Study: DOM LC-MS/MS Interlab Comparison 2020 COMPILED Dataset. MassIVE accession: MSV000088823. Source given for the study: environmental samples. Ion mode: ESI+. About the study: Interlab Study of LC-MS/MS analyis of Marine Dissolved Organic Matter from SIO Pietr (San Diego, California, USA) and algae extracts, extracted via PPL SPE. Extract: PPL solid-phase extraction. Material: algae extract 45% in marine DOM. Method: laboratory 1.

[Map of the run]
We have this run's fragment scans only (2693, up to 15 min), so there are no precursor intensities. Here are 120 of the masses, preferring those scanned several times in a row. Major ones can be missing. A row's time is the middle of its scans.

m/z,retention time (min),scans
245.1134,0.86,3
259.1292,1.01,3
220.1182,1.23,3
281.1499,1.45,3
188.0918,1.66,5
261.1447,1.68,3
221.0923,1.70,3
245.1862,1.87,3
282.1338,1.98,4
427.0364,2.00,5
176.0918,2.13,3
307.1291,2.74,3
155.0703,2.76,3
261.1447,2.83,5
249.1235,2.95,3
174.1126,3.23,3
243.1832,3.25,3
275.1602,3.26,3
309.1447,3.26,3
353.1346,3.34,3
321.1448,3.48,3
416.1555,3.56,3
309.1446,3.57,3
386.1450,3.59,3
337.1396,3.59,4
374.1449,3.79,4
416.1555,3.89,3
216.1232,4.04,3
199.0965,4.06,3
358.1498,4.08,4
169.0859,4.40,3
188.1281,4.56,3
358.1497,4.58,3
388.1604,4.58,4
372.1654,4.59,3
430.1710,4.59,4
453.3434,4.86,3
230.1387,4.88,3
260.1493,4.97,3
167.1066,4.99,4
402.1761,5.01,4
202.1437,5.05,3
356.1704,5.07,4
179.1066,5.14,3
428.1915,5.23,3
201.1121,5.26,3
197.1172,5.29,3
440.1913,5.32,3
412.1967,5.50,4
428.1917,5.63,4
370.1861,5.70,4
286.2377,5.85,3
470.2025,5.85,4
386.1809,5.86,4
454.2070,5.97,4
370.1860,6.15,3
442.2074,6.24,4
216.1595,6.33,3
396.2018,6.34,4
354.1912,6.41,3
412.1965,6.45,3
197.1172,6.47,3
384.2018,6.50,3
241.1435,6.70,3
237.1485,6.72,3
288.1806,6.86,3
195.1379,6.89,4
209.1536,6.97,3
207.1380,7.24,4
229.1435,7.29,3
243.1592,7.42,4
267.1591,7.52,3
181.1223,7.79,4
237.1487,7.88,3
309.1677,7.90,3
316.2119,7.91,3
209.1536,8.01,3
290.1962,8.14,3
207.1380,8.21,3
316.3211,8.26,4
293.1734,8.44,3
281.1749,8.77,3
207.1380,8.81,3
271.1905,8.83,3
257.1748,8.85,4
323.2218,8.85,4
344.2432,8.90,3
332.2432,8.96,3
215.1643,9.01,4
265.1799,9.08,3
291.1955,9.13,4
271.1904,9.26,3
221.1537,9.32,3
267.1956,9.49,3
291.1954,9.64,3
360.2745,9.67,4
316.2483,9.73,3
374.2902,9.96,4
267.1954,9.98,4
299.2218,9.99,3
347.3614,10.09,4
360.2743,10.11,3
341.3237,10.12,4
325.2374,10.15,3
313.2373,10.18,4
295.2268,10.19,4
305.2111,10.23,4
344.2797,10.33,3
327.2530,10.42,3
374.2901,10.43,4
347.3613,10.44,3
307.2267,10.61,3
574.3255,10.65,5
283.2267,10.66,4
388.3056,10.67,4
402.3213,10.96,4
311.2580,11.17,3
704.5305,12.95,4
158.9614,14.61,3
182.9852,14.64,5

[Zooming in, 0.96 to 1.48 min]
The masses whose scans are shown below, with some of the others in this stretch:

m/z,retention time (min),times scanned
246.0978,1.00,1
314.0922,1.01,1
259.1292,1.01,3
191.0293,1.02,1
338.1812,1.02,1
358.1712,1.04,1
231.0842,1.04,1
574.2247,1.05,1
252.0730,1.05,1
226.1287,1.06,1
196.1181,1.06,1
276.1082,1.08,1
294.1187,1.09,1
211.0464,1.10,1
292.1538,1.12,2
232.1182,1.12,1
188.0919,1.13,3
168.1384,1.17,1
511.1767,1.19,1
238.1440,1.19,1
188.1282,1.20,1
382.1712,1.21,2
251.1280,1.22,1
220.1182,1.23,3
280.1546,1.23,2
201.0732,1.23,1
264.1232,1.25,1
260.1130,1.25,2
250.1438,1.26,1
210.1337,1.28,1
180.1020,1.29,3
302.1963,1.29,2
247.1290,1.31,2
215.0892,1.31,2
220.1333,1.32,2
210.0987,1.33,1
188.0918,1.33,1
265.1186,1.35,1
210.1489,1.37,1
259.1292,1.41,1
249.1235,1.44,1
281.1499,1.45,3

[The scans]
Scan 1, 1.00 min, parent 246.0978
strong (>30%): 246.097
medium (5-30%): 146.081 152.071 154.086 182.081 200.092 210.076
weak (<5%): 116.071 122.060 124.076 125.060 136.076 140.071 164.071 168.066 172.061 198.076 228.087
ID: [M+H]+ of C10H15NO6; best candidate, uncertain: Mycosporine glycine, COC1=C(NCC(=O)O)CC(O)(CO)CC1=O. Class: Carboxylic acids and derivatives.
Possible structures for C10H15NO6 [M+H]+ (probability):
  Mycosporine glycine, COC1=C(NCC(=O)O)CC(O)(CO)CC1=O 53%
  something else 47%
Peak formulas, by exact mass:
  116.071 C5H10NO2+
  122.060 C7H8NO+
  124.076 C7H10NO+
  125.060 C7H9O2+
  136.076 C8H10NO+
  140.071 C7H10NO2+
  146.081 C6H12NO3+
  152.071 C8H10NO2+ loss of C2H6O4
  154.086 C8H12NO2+ loss of C2H4O4
  164.071 C9H10NO2+
  168.066 C8H10NO3+ loss of C2H6O3
  172.061 C7H10NO4+ loss of C3H6O2
  182.081 C9H12NO3+ loss of CH2O2 + H2O
  198.076 C9H12NO4+ loss of CH4O2
  200.092 C9H14NO4+ loss of CH2O2
  210.076 C10H12NO4+ loss of 2 H2O
  228.087 C10H14NO5+ loss of H2O
  246.097 C10H16NO6+ precursor

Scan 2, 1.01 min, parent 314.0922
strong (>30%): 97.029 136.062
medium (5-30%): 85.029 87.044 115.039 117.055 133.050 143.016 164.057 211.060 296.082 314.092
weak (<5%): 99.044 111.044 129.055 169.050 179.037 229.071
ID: [M+H]+ of C11H15N5O4S; best candidate, uncertain: 5'-Deoxy-5'-(methylsulfinyl)adenosine, C[S+]([O-])CC1OC(n2cnc3c(N)ncnc32)C(O)C1O. Class: 5'-deoxyribonucleosides.
Possible structures for C11H15N5O4S [M+H]+ (probability):
  5'-Deoxy-5'-(methylsulfinyl)adenosine, C[S+]([O-])CC1OC(n2cnc3c(N)ncnc32)C(O)C1O 69%
  something else 31%
Peak formulas, by exact mass:
  85.029 C4H5O2+
  87.044 C4H7O2+
  97.029 C5H5O2+
  111.044 C6H7O2+
  115.039 C5H7O3+
  117.055 C5H9O3+
  133.050 C5H9O4+
  136.062 C5H6N5+
  143.016 C6H7O2S+
  164.057 C6H6N5O+
  169.050 C8H9O4+
  296.082 C11H14N5O3S+ loss of H2O
  314.092 C11H16N5O4S+ precursor

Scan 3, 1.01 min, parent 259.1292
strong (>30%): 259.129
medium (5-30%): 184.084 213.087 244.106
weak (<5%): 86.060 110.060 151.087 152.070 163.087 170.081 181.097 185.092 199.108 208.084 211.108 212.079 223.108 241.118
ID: Ion C11H19N2O5+, likely [M+H]+ of C11H18N2O5; structure open.
Possible structures for C11H18N2O5 [M+H]+ (probability):
  aplysiapalythine C, CN=C1CC(O)(CO)CC(NCC(=O)O)=C1OC 29%
  COC1=C(NC=C(O)CO)CC(O)(CO)CC1=N (in silico) 6%
  something else 65%
Peak formulas, by exact mass:
  110.060 C6H8NO+
  151.087 C8H11N2O+
  170.081 C8H12NO3+ loss of C3H7NO2
  184.084 C8H12N2O3+•
  185.092 C8H13N2O3+ loss of C3H6O2
  199.108 C9H15N2O3+ loss of C2H4O2
  211.108 C10H15N2O3+ loss of CH4O2
  212.079 C9H12N2O4+•
  213.087 C9H13N2O4+ loss of C2H6O
  223.108 C11H15N2O3+ loss of 2 H2O
  241.118 C11H17N2O4+ loss of H2O
  244.106 C10H16N2O5+•
  259.129 C11H19N2O5+ precursor

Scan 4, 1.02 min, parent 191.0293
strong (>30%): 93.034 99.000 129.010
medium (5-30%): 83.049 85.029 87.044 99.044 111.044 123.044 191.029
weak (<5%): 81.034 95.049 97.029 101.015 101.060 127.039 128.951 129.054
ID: No annotation.

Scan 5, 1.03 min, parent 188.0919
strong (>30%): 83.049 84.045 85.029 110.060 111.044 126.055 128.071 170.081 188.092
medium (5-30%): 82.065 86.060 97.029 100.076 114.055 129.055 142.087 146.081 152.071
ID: Composition C8H14NO4+; not identified further. Class: Organooxygen compounds.
Peak formulas, by exact mass:
  82.065 C5H8N+
  83.049 C5H7O+
  84.045 C4H6NO+
  85.029 C4H5O2+
  86.060 C4H8NO+
  97.029 C5H5O2+ loss of C3H9NO2
  100.076 C5H10NO+ loss of C3H4O3
  110.060 C6H8NO+ loss of C2H6O3
  111.044 C6H7O2+ loss of C2H7NO2
  114.055 C5H8NO2+ loss of C3H6O2
  126.055 C6H8NO2+ loss of C2H6O2
  128.071 C6H10NO2+ loss of C2H4O2
  129.055 C6H9O3+ loss of C2H5NO
  142.087 C7H12NO2+ loss of CH2O2
  146.081 C6H12NO3+ loss of C2H2O
  152.071 C8H10NO2+ loss of 2 H2O
  170.081 C8H12NO3+ loss of H2O
  188.092 C8H14NO4+ precursor

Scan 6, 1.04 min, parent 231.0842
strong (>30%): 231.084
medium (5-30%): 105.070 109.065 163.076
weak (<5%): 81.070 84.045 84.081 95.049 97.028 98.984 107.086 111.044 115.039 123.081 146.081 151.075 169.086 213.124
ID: By mass alone: 107.086 C8H11+, 105.070 C8H9+, 97.028 C5H5O2+, 95.049 C6H7O+, 84.081 C5H10N+, 84.045 C4H6NO+, 81.070 C6H9+. Possible markers: 84.081 (lysine or pipecolate immonium), 84.045 (glutamate or glutamine fragment).

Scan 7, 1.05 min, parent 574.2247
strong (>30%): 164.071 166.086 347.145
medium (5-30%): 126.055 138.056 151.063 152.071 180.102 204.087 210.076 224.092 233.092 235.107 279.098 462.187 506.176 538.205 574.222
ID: By mass alone: 152.071 C8H10NO2+, 138.056 C7H8NO2+, 126.055 C6H8NO2+. Ranked ion formulas (unconfirmed): C24H36N3O13+, score 0.40.

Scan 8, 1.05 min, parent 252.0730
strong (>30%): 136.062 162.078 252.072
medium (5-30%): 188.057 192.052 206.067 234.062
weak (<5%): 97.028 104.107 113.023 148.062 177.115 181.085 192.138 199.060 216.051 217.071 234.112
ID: Likely 2-(9H-purin-6-ylamino)butanedioic acid, O=C(O)CC(Nc1ncnc2[nH]cnc12)C(=O)O (C9H9N5O4, [M+H]+). Class: Carboxylic acids and derivatives.
Possible structures for C9H9N5O4 [M+H]+ (probability):
  2-(9H-purin-6-ylamino)butanedioic acid, O=C(O)CC(Nc1ncnc2[nH]cnc12)C(=O)O 71%
  something else 29%
Peak formulas, by exact mass:
  97.028 C5H5O2+
  113.023 C5H5O3+
  136.062 C5H6N5+ protonated adenine
  148.062 C6H6N5+
  162.078 C7H8N5+ loss of C2H2O4
  188.057 C8H6N5O+ loss of CH2O2 + H2O
  192.052 C7H6N5O2+ loss of C2H4O2
  206.067 C8H8N5O2+ loss of CH2O2
  216.051 C9H6N5O2+ loss of 2 H2O
  234.062 C9H8N5O3+ loss of H2O
  252.072 C9H10N5O4+ precursor

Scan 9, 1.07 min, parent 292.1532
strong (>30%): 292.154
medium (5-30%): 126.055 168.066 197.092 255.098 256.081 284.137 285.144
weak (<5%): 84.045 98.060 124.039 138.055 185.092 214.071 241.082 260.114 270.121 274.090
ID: Tentative composition C16H22NO4+. A better scan would help confirm this.

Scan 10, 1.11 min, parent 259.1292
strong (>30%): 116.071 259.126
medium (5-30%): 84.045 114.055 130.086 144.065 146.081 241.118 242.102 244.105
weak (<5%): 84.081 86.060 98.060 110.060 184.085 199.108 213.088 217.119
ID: Ion C11H19N2O5+, likely [M+H]+ of C11H18N2O5; structure open. Class: Carboxylic acids and derivatives.
Peak formulas, by exact mass:
  84.045 C4H6NO+
  114.055 C5H8NO2+
  116.071 C5H10NO2+
  130.086 C6H12NO2+
  144.065 C6H10NO3+
  146.081 C6H12NO3+
  199.108 C9H15N2O3+ loss of C2H4O2
  241.118 C11H17N2O4+ loss of H2O
  242.102 C11H16NO5+ loss of NH3
  259.126 C11H19N2O5+ precursor

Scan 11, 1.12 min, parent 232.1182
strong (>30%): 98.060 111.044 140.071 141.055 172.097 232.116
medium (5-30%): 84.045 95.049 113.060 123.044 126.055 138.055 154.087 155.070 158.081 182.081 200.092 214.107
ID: Composition C10H18NO5+; not identified further. A better scan would help confirm this.
Peak formulas, by exact mass:
  84.045 C4H6NO+
  95.049 C6H7O+
  98.060 C5H8NO+
  111.044 C6H7O2+
  113.060 C6H9O2+
  123.044 C7H7O2+
  126.055 C6H8NO2+
  138.055 C7H8NO2+
  140.071 C7H10NO2+ loss of C3H8O3
  141.055 C7H9O3+ loss of C3H9NO2
  154.087 C8H12NO2+ loss of C2H6O3
  155.070 C8H11O3+ loss of C2H7NO2
  158.081 C7H12NO3+ loss of C3H6O2
  172.097 C8H14NO3+ loss of C2H4O2
  182.081 C9H12NO3+
  200.092 C9H14NO4+ loss of CH4O
  214.107 C10H16NO4+ loss of H2O
  232.116 C10H18NO5+ precursor

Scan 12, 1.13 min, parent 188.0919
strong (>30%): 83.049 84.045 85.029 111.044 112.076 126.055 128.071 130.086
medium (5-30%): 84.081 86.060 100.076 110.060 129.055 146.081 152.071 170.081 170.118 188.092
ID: Composition C8H14NO4+; not identified further. May be an in-source fragment.
Peak formulas, by exact mass:
  83.049 C5H7O+
  84.045 C4H6NO+
  84.081 C5H10N+
  85.029 C4H5O2+
  86.060 C4H8NO+
  100.076 C5H10NO+ loss of C3H4O3
  110.060 C6H8NO+ loss of C2H6O3
  111.044 C6H7O2+ loss of C2H7NO2
  112.076 C6H10NO+ loss of C2H4O3
  126.055 C6H8NO2+ loss of C2H6O2
  128.071 C6H10NO2+ loss of C2H4O2
  129.055 C6H9O3+ loss of C2H5NO
  130.086 C6H12NO2+ loss of C2H2O2
  146.081 C6H12NO3+ loss of C2H2O
  152.071 C8H10NO2+ loss of 2 H2O
  170.081 C8H12NO3+ loss of H2O
  188.092 C8H14NO4+ precursor

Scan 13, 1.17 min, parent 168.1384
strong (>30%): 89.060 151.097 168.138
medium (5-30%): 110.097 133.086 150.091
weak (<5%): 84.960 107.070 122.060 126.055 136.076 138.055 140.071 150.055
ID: Tentative composition C10H18NO+.

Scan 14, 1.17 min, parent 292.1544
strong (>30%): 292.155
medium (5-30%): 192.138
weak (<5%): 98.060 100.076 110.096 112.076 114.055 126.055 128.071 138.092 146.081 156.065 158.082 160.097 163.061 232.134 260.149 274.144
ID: Composition C16H22NO4+; not identified further.
Peak formulas, by exact mass:
  98.060 C5H8NO+
  100.076 C5H10NO+
  110.096 C7H12N+
  112.076 C6H10NO+
  114.055 C5H8NO2+
  126.055 C6H8NO2+
  128.071 C6H10NO2+
  138.092 C8H12NO+
  146.081 C6H12NO3+
  156.065 C7H10NO3+
  158.082 C7H12NO3+
  160.097 C7H14NO3+
  192.138 C12H18NO+
  232.134 C14H18NO2+ loss of C2H4O2
  274.144 C16H20NO3+ loss of H2O
  292.155 C16H22NO4+ precursor

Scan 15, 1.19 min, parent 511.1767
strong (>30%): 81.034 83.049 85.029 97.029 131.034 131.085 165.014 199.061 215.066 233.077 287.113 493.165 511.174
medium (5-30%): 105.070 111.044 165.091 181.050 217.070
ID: Mass differences fit H2O to 493.165. Ranked ion formulas (unconfirmed): C19H31N2O14+, score 0.89. Assuming C19H31N2O14+: fragment formulas: 493.165 C19H29N2O13+, 287.113 C13H19O7+, 233.077 C8H13N2O6+, 217.070 C9H13O6+, 215.066 C8H11N2O5+, 199.061 C9H11O5+, 181.050 C9H9O4+, 165.091 C10H13O2+, 165.014 C3H5N2O6+, 131.085 C10H11+, 131.034 C5H7O4+, 111.044 C6H7O2+, 105.070 C8H9+, 97.029 C5H5O2+, 85.029 C4H5O2+, 83.049 C5H7O+, 81.034 C5H5O+.

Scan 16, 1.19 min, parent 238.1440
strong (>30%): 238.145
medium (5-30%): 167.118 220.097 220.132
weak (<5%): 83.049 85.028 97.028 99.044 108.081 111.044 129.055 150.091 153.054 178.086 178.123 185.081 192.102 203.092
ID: Composition C13H20NO3+; not identified further. Another ion of the same compound would help confirm this.
Peak formulas, by exact mass:
  83.049 C5H7O+
  85.028 C4H5O2+
  97.028 C5H5O2+
  99.044 C5H7O2+
  108.081 C7H10N+
  111.044 C6H7O2+
  129.055 C6H9O3+
  150.091 C9H12NO+ loss of C4H8O2
  153.054 C8H9O3+ loss of C5H11N
  178.086 C10H12NO2+ loss of C3H8O
  178.123 C11H16NO+ loss of C2H4O2
  192.102 C11H14NO2+ loss of C2H6O
  238.145 C13H20NO3+ precursor

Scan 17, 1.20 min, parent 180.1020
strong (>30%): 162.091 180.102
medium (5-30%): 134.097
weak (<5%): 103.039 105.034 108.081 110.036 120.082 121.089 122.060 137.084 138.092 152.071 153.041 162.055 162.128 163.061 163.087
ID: Ion C10H14NO2+, likely [M+H]+ of C10H13NO2; structure open.
Possible structures for C10H13NO2 [M+H]+ (probability):
  fusaric acid, CCCCc1ccc(C(=O)O)nc1 10%
  3-(5-ethyl-2-pyridinyl)propanoic acid, CCc1ccc(CCC(=O)O)nc1 4%
  something else 86%
Peak formulas, by exact mass:
  122.060 C7H8NO+ loss of C3H6O
  134.097 C9H12N+ loss of CH2O2
  162.091 C10H12NO+ loss of H2O
  180.102 C10H14NO2+ precursor

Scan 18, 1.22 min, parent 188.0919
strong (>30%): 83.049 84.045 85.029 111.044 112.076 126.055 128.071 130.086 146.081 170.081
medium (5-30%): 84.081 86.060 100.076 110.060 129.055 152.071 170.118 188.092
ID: Composition C8H14NO4+; not identified further. May be an in-source fragment.
Peak formulas, by exact mass:
  83.049 C5H7O+
  84.045 C4H6NO+
  84.081 C5H10N+
  85.029 C4H5O2+
  86.060 C4H8NO+
  100.076 C5H10NO+ loss of C3H4O3
  110.060 C6H8NO+ loss of C2H6O3
  111.044 C6H7O2+ loss of C2H7NO2
  112.076 C6H10NO+ loss of C2H4O3
  126.055 C6H8NO2+ loss of C2H6O2
  128.071 C6H10NO2+ loss of C2H4O2
  129.055 C6H9O3+ loss of C2H5NO
  130.086 C6H12NO2+ loss of C2H2O2
  146.081 C6H12NO3+ loss of C2H2O
  152.071 C8H10NO2+ loss of 2 H2O
  170.081 C8H12NO3+ loss of H2O
  188.092 C8H14NO4+ precursor

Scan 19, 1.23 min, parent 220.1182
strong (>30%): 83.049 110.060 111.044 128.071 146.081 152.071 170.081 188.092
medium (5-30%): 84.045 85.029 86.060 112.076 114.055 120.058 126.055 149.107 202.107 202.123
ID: Ion C9H18NO5+, likely [M+H]+ of C9H17NO5; structure open. Class: Organooxygen compounds.
Peak formulas, by exact mass:
  83.049 C5H7O+
  84.045 C4H6NO+
  85.029 C4H5O2+
  86.060 C4H8NO+
  110.060 C6H8NO+
  111.044 C6H7O2+
  112.076 C6H10NO+
  114.055 C5H8NO2+
  120.058 C8H8O+•
  126.055 C6H8NO2+
  128.071 C6H10NO2+ loss of C3H8O3
  146.081 C6H12NO3+ loss of C3H6O2
  152.071 C8H10NO2+
  170.081 C8H12NO3+
  188.092 C8H14NO4+ loss of CH4O

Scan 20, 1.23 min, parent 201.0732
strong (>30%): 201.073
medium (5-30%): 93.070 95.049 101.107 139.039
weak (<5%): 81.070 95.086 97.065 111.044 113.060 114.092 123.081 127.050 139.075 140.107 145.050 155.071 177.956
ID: By mass alone: 145.050 C6H9O4+, 127.050 C5H7N2O2+.

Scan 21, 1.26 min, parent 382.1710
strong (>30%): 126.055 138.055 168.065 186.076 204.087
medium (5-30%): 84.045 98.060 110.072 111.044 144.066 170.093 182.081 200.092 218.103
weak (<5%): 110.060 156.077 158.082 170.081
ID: Ion C15H28NO10+, likely [M+H]+ of C15H27NO10; structure open. Class: Organooxygen compounds.
Peak formulas, by exact mass:
  84.045 C4H6NO+
  98.060 C5H8NO+
  110.060 C6H8NO+
  111.044 C6H7O2+
  126.055 C6H8NO2+
  138.055 C7H8NO2+
  144.066 C6H10NO3+
  158.082 C7H12NO3+
  168.065 C8H10NO3+
  170.081 C8H12NO3+
  182.081 C9H12NO3+
  186.076 C8H12NO4+
  200.092 C9H14NO4+
  204.087 C8H14NO5+
  218.103 C9H16NO5+

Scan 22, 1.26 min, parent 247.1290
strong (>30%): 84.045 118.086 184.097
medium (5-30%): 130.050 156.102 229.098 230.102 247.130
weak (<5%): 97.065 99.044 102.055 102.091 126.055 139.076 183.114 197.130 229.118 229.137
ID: Likely gamma-glutamylvaline, CC(C)C(NC(=O)CCC(N)C(=O)O)C(=O)O (C10H18N2O5, [M+H]+). Class: Carboxylic acids and derivatives.
Possible structures for C10H18N2O5 [M+H]+ (probability):
  gamma-glutamylvaline, CC(C)C(NC(=O)CCC(N)C(=O)O)C(=O)O 71%
  2-amino-5-[[(1S)-1-carboxybutyl]amino]-5-oxopentanoic acid, CCCC(NC(=O)CCC(N)C(=O)O)C(=O)O 8%
  something else 21%
Peak formulas, by exact mass:
  84.045 C4H6NO+
  118.086 C5H12NO2+
  130.050 C5H8NO3+
  156.102 C8H14NO2+ loss of C2H5NO3
  184.097 C9H14NO3+ loss of CH5NO2
  230.102 C10H16NO5+ loss of NH3
  247.130 C10H19N2O5+ precursor

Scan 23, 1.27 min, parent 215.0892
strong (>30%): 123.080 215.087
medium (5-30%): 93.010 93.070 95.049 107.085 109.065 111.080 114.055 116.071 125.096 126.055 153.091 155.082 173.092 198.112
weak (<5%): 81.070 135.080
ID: By mass alone: 173.092 C7H13N2O3+, 155.082 C7H11N2O2+, 135.080 C9H11O+, 107.085 C8H11+.

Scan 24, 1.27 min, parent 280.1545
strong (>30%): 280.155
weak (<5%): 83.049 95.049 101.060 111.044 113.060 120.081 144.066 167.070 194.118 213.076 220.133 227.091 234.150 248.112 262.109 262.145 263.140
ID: Composition C15H22NO4+; not identified further.
Peak formulas, by exact mass:
  83.049 C5H7O+
  95.049 C6H7O+
  101.060 C5H9O2+
  111.044 C6H7O2+
  113.060 C6H9O2+
  120.081 C8H10N+
  144.066 C6H10NO3+
  167.070 C9H11O3+
  194.118 C11H16NO2+ loss of C4H6O2
  220.133 C13H18NO2+ loss of C2H4O2
  234.150 C14H20NO2+ loss of CH2O2
  280.155 C15H22NO4+ precursor

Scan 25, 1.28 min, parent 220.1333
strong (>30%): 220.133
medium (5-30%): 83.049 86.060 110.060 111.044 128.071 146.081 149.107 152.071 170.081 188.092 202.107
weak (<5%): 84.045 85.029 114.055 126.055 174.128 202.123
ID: Ion C13H18NO2+, likely [M+H]+ of C13H17NO2; structure open.
Peak formulas, by exact mass:
  83.049 C5H7O+
  84.045 C4H6NO+
  85.029 C4H5O2+
  86.060 C4H8NO+
  110.060 C6H8NO+
  111.044 C6H7O2+
  114.055 C5H8NO2+
  126.055 C6H8NO2+ loss of C7H10
  128.071 C6H10NO2+ loss of C7H8
  152.071 C8H10NO2+ loss of C5H8
  174.128 C12H16N+ loss of CH2O2
  202.123 C13H16NO+ loss of H2O
  220.133 C13H18NO2+ precursor

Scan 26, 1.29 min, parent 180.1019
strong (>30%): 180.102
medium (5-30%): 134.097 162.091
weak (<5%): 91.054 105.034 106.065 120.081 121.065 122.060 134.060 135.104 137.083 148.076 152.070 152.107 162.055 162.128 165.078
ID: Ion C10H14NO2+, likely [M+H]+ of C10H13NO2; structure open.
Possible structures for C10H13NO2 [M+H]+ (probability):
  fusaric acid, CCCCc1ccc(C(=O)O)nc1 10%
  3-(5-ethyl-2-pyridinyl)propanoic acid, CCc1ccc(CCC(=O)O)nc1 4%
  something else 86%
Peak formulas, by exact mass:
  105.034 C7H5O+ loss of C3H9NO
  120.081 C8H10N+ loss of C2H4O2
  121.065 C8H9O+ loss of C2H5NO
  134.097 C9H12N+ loss of CH2O2
  152.070 C8H10NO2+ loss of C2H4
  162.091 C10H12NO+ loss of H2O
  180.102 C10H14NO2+ precursor

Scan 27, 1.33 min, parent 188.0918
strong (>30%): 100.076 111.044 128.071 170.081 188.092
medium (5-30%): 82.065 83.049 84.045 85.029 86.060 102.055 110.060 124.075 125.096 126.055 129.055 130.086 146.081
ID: Composition C8H14NO4+; not identified further. Class: Organooxygen compounds. May be an in-source fragment.
Peak formulas, by exact mass:
  82.065 C5H8N+
  83.049 C5H7O+
  84.045 C4H6NO+
  85.029 C4H5O2+
  86.060 C4H8NO+
  100.076 C5H10NO+ loss of C3H4O3
  102.055 C4H8NO2+ loss of C4H6O2
  110.060 C6H8NO+ loss of C2H6O3
  111.044 C6H7O2+ loss of C2H7NO2
  124.075 C7H10NO+ loss of CH2O2 + H2O
  126.055 C6H8NO2+ loss of C2H6O2
  128.071 C6H10NO2+ loss of C2H4O2
  129.055 C6H9O3+ loss of C2H5NO
  130.086 C6H12NO2+ loss of C2H2O2
  146.081 C6H12NO3+ loss of C2H2O
  170.081 C8H12NO3+ loss of H2O
  188.092 C8H14NO4+ precursor

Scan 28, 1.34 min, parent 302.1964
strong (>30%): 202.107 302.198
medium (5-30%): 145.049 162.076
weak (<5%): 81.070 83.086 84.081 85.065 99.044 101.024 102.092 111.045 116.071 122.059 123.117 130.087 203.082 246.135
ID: Likely CC1(C)CC(O)CC(C)(C)N1CCOC(=O)CCC(=O)O (C15H27NO5, [M+H]+).
Possible structures for C15H27NO5 [M+H]+ (probability):
  CC1(C)CC(O)CC(C)(C)N1CCOC(=O)CCC(=O)O 73%
  something else 27%
Peak formulas, by exact mass:
  84.081 C5H10N+ tetrahydropyridinium (piperidine type)
  85.065 C5H9O+
  102.092 C5H12NO+
  123.117 C9H15+
  145.049 C6H9O4+
  162.076 C6H12NO4+
  202.107 C9H16NO4+
  302.198 C15H28NO5+ precursor

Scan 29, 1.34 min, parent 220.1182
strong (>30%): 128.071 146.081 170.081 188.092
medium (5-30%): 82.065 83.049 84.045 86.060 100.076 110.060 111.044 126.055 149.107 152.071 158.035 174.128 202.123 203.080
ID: Ion C9H18NO5+, likely [M+H]+ of C9H17NO5; structure open. Class: Organooxygen compounds.
Peak formulas, by exact mass:
  82.065 C5H8N+
  83.049 C5H7O+
  84.045 C4H6NO+
  86.060 C4H8NO+
  100.076 C5H10NO+
  110.060 C6H8NO+
  111.044 C6H7O2+
  126.055 C6H8NO2+
  128.071 C6H10NO2+ loss of C3H8O3
  146.081 C6H12NO3+ loss of C3H6O2
  152.071 C8H10NO2+
  170.081 C8H12NO3+
  188.092 C8H14NO4+ loss of CH4O

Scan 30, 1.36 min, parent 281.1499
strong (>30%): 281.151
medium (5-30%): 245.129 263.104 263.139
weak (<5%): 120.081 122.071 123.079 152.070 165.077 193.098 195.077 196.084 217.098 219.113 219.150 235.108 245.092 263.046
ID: Composition C14H21N2O4+; not identified further.
Peak formulas, by exact mass:
  152.070 C8H10NO2+
  217.098 C12H13N2O2+
  219.113 C12H15N2O2+ loss of C2H6O2
  235.108 C12H15N2O3+ loss of C2H6O
  245.129 C14H17N2O2+ loss of 2 H2O
  263.139 C14H19N2O3+ loss of H2O
  281.151 C14H21N2O4+ precursor

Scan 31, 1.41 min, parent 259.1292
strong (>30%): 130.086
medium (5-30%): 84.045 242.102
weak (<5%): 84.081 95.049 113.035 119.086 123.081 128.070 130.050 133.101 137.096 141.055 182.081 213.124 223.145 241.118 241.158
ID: Ion C11H19N2O5+, likely [M+H]+ of C11H18N2O5; structure open. Class: Carboxylic acids and derivatives.
Possible structures for C11H18N2O5 [M+H]+ (probability):
  COC(=O)C1CCCN1C(=O)CCC(N)C(=O)O (in silico) 14%
  something else 86%
Peak formulas, by exact mass:
  84.045 C4H6NO+
  130.050 C5H8NO3+
  130.086 C6H12NO2+
  242.102 C11H16NO5+ loss of NH3

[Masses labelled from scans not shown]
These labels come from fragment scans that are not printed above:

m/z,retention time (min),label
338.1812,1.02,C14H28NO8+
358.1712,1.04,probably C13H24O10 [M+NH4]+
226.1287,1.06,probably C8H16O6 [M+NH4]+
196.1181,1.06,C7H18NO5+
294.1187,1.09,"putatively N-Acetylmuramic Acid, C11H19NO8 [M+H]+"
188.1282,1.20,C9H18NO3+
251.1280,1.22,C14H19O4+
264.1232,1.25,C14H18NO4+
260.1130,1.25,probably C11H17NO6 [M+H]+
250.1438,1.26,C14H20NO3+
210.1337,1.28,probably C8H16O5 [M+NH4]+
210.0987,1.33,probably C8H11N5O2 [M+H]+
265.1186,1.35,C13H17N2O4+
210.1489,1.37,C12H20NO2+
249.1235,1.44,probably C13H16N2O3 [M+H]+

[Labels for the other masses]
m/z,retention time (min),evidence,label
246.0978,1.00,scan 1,"tentatively Mycosporine glycine, C10H15NO6 [M+H]+"
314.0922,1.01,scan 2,"tentatively 5'-Deoxy-5'-(methylsulfinyl)adenosine, C11H15N5O4S [M+H]+"
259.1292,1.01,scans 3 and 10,probably C11H18N2O5 [M+H]+
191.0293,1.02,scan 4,not assigned
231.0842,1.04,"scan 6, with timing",probably [M+Na]+ of the molecule that gives 226.1287 (C8H16O6)
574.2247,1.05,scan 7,not assigned
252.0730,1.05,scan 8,"likely 2-(9H-purin-6-ylamino)butanedioic acid, C9H9N5O4 [M+H]+"
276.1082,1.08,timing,probably [M+H-H2O]+ of the molecule that gives 294.1187 (putatively N-Acetylmuramic Acid)
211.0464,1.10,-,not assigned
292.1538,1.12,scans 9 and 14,tentatively C16H22NO4+
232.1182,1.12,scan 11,probably C10H18NO5+
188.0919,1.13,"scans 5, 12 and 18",C8H14NO4+
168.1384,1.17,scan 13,tentatively C10H18NO+
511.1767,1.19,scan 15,not assigned
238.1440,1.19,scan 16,probably C13H20NO3+
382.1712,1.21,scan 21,probably C15H27NO10 [M+H]+
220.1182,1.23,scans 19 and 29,probably C9H17NO5 [M+H]+
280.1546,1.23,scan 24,C15H22NO4+
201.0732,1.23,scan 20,not assigned
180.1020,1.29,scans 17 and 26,probably C10H13NO2 [M+H]+
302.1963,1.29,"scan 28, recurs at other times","likely CC1(C)CC(O)CC(C)(C)N1CCOC(=O)CCC(=O)O, C15H27NO5 [M+H]+, usually a lab contaminant (perhaps background, or a peak's tail)"
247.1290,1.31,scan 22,"likely gamma-glutamylvaline, C10H18N2O5 [M+H]+"
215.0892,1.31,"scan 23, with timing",probably [M+Na]+ of the molecule that gives 210.1337 (C8H16O5)
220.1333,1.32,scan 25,probably C13H17NO2 [M+H]+
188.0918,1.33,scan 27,C8H14NO4+
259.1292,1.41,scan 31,probably C11H18N2O5 [M+H]+
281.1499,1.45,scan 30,C14H21N2O4+

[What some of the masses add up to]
- At 1.06 min, 2 masses probably come from one molecule, C8H16O6: 226.1287 [M+NH4]+ and 231.0842 [M+Na]+.
- At 1.09 min, 2 masses probably come from one molecule, putatively N-Acetylmuramic Acid (C11H19NO8): 294.1187 [M+H]+ and 276.1082 [M+H-H2O]+.
- At 1.28 min, 2 masses probably come from one molecule, C8H16O5: 210.1337 [M+NH4]+ and 215.0892 [M+Na]+.